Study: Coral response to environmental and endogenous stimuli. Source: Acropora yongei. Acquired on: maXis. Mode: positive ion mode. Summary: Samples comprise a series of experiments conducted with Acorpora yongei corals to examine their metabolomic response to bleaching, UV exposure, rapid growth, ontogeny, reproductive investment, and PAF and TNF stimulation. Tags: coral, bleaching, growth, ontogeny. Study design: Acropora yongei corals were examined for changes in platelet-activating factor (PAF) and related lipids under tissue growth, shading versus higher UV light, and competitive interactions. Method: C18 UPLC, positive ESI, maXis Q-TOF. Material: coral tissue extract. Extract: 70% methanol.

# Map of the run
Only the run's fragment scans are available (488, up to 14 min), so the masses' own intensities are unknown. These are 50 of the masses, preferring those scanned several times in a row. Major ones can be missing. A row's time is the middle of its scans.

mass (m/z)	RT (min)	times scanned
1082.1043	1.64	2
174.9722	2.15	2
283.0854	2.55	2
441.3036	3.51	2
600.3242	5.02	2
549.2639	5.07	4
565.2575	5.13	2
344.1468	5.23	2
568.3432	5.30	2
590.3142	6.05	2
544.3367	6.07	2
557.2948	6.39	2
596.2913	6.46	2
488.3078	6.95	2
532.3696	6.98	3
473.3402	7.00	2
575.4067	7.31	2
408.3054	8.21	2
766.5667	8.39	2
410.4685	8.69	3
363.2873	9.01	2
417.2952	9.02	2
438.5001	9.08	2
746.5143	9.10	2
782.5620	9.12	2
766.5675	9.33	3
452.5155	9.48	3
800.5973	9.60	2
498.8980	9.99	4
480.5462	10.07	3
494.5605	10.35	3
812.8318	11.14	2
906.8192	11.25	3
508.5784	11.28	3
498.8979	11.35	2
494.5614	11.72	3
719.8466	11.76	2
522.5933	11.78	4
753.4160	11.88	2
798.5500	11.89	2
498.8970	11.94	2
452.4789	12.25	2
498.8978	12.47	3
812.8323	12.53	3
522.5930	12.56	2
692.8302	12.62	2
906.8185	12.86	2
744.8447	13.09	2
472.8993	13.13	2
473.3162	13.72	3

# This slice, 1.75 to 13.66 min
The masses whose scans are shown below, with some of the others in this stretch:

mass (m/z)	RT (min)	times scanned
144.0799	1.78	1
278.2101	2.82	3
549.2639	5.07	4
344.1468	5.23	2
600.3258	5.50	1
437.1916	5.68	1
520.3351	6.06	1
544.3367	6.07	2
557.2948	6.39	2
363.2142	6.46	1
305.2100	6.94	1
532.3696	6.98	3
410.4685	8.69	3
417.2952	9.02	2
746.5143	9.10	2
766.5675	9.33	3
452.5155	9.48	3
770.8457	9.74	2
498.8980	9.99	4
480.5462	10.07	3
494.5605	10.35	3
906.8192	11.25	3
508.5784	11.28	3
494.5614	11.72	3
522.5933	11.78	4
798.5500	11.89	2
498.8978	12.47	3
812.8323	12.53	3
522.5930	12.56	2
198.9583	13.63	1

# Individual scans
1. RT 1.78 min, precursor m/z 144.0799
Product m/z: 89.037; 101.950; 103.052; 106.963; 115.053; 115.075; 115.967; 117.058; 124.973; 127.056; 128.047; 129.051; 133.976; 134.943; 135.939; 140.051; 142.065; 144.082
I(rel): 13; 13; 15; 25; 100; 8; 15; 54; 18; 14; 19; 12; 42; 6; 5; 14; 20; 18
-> Ion formula C10H10N+; adduct and structure open.

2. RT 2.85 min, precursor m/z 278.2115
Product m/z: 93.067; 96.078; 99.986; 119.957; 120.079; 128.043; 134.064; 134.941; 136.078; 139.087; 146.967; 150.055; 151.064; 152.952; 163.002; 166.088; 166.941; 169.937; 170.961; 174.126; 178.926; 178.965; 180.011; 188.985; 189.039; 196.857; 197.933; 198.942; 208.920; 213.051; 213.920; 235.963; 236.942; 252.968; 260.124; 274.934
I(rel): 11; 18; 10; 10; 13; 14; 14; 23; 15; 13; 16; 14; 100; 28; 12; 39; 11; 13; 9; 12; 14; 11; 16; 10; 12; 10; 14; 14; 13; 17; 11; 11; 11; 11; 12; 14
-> Tentatively 2-Ethylhexyl 4-(dimethylamino)benzoate, CCCCC(CC)COC(=O)c1ccc(N(C)C)cc1 (C17H27NO2, [M+H]+). Much of the strong signal is not assigned to this ion.

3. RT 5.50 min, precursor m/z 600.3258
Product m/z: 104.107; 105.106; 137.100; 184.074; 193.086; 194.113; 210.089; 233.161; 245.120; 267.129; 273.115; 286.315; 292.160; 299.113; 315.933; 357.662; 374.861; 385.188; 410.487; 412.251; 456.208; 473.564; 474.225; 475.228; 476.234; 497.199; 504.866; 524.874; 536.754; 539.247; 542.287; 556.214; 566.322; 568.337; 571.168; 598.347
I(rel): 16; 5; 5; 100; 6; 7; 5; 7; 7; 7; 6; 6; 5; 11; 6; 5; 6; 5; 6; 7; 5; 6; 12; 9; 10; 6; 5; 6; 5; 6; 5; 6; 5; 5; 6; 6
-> Tentative composition C30H51NO9P+. A better scan would help confirm this.
Annotated peaks: 104.107 C5H14NO+ | 193.086 C11H13O3+ | 474.225 C22H37NO8P+ | 542.287 C27H45NO8P+ (C3H6O lost)

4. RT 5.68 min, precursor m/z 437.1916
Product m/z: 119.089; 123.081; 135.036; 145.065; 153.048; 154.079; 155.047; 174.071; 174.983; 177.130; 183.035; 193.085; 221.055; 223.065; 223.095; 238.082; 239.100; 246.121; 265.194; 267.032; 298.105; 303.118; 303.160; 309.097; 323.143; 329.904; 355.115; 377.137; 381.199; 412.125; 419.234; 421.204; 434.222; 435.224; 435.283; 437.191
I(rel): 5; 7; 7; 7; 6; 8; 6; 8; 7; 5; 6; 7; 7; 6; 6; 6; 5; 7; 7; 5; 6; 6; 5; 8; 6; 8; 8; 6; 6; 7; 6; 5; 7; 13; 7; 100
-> Tentative composition C24H30NaO6+. This ion alone may not settle the call.

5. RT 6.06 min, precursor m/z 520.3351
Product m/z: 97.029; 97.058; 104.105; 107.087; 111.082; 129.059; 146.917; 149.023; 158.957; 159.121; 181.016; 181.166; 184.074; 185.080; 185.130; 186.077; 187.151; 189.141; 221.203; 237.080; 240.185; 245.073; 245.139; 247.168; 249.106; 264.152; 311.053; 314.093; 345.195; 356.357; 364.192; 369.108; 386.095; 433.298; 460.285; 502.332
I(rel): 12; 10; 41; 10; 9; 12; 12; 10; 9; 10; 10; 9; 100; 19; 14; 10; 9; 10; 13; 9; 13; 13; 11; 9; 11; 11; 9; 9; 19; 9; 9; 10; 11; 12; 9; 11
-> Tentatively the lipid LPC 18:2 (C26H50NO7P, [M+H]+).
Annotated peaks: 97.029 C5H5O2+ | 107.087 C8H11+ | 111.082 C7H11O+ | 149.023 C8H5O3+ | 185.130 C14H17+ | 247.168 C16H23O2+ | 364.192 C16H31NO6P+ | 460.285 C23H43NO6P+ (C3H8O lost) | 502.332 C26H49NO6P+ (H2O lost)

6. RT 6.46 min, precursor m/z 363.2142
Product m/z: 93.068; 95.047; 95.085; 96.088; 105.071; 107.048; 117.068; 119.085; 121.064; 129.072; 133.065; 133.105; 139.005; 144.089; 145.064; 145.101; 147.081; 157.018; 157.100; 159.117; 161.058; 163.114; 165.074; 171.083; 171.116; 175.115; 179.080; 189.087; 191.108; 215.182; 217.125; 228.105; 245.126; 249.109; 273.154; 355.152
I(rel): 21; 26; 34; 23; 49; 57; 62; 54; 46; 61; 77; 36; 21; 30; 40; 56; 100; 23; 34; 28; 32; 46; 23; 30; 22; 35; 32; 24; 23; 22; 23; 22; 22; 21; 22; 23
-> Tentative composition C21H31O5+.
Annotated peaks: 93.068 C7H9+ | 95.047 C6H7O+ | 95.085 C7H11+ | 105.071 C8H9+ | 107.048 C7H7O+ | 117.068 C9H9+ | 119.085 C9H11+ | 121.064 C8H9O+ | 129.072 C10H9+ | 133.065 C9H9O+ | 145.064 C10H9O+ | 145.101 C11H13+ | 147.081 C10H11O+ | 157.100 C12H13+ | 159.117 C12H15+ | 161.058 C10H9O2+ | 165.074 C6H13O5+ | 171.116 C13H15+ | 191.108 C12H15O2+

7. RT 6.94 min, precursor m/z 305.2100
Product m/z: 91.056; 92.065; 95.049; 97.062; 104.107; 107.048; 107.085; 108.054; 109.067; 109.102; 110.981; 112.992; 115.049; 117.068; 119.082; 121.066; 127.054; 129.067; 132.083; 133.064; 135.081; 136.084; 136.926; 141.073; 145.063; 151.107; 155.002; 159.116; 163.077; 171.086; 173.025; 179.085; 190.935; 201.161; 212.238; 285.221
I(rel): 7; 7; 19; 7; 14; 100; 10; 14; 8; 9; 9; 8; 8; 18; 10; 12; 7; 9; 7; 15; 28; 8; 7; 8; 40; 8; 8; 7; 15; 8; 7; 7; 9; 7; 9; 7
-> Tentative composition C19H29O3+.
Annotated peaks: 95.049 C6H7O+ | 107.048 C7H7O+ | 107.085 C8H11+ | 109.102 C8H13+ | 117.068 C9H9+ | 121.066 C8H9O+ | 127.054 C10H7+ | 133.064 C9H9O+ | 135.081 C9H11O+ | 159.116 C12H15+ | 163.077 C10H11O2+

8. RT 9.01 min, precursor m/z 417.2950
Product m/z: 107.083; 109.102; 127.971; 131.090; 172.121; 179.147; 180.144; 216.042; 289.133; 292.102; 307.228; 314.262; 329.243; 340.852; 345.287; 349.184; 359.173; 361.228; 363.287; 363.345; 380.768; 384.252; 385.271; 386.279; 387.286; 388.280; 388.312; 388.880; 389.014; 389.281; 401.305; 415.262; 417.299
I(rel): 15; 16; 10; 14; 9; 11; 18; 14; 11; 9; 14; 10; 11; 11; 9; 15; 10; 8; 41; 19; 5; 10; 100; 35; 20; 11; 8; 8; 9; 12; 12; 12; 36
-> C24H42NaO4+; most likely C24H42O4 as [M+Na]+. No structure assigned. A better scan would help confirm this.
Annotated peaks: 109.102 C8H13+ | 307.228 C19H31O3+ | 329.243 C20H34NaO2+ (C4H8O2 lost) | 385.271 C23H38NaO3+ (CH4O lost) | 387.286 C23H40NaO3+ (CH2O lost) | 417.299 precursor

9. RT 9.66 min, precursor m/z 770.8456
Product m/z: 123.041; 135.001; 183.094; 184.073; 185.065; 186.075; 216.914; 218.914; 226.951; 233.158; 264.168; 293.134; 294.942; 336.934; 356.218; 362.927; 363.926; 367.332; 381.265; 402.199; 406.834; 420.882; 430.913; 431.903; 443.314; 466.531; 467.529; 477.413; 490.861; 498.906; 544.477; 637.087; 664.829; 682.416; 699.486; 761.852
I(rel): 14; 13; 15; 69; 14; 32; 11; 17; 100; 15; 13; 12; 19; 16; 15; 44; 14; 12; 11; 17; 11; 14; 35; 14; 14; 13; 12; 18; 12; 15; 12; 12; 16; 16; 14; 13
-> Likely salt cluster ion. A better scan would help confirm this.

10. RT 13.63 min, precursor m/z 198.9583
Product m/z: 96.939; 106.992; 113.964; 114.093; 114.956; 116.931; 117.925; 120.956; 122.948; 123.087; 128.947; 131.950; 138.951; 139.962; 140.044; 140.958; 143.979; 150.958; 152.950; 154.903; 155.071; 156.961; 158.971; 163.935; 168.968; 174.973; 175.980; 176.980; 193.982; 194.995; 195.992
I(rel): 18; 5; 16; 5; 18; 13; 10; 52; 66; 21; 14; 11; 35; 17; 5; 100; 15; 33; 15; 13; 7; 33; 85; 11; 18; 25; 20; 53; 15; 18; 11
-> Likely inorganic or metal-containing ion.

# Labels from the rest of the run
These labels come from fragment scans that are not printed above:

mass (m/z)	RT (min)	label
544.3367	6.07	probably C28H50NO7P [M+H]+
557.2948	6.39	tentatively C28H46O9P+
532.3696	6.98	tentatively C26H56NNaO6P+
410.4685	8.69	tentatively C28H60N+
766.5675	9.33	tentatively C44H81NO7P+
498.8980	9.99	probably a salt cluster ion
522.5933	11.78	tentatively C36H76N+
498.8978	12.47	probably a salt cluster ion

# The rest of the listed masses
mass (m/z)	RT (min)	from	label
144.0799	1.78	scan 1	probably C10H10N+
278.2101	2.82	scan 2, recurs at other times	tentatively 2-Ethylhexyl 4-(dimethylamino)benzoate, C17H27NO2 [M+H]+ (the spectrum may be mixed) (perhaps background, or a peak's tail)
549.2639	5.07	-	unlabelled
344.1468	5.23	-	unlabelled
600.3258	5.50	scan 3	tentatively C30H51NO9P+
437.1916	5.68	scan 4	tentatively C24H30NaO6+
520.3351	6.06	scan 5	tentatively LPC 18:2, C26H50NO7P [M+H]+
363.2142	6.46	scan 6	tentatively C21H31O5+
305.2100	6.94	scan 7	tentatively C19H29O3+
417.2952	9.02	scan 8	probably C24H42O4 [M+Na]+
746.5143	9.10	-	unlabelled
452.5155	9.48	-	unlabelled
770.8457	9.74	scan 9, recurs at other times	probably a salt cluster ion (perhaps background, or a peak's tail)
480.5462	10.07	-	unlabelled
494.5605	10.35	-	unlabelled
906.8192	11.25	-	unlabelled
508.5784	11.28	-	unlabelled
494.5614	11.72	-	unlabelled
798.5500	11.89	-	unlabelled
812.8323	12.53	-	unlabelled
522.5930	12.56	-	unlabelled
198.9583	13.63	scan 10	probably an inorganic or metal-containing ion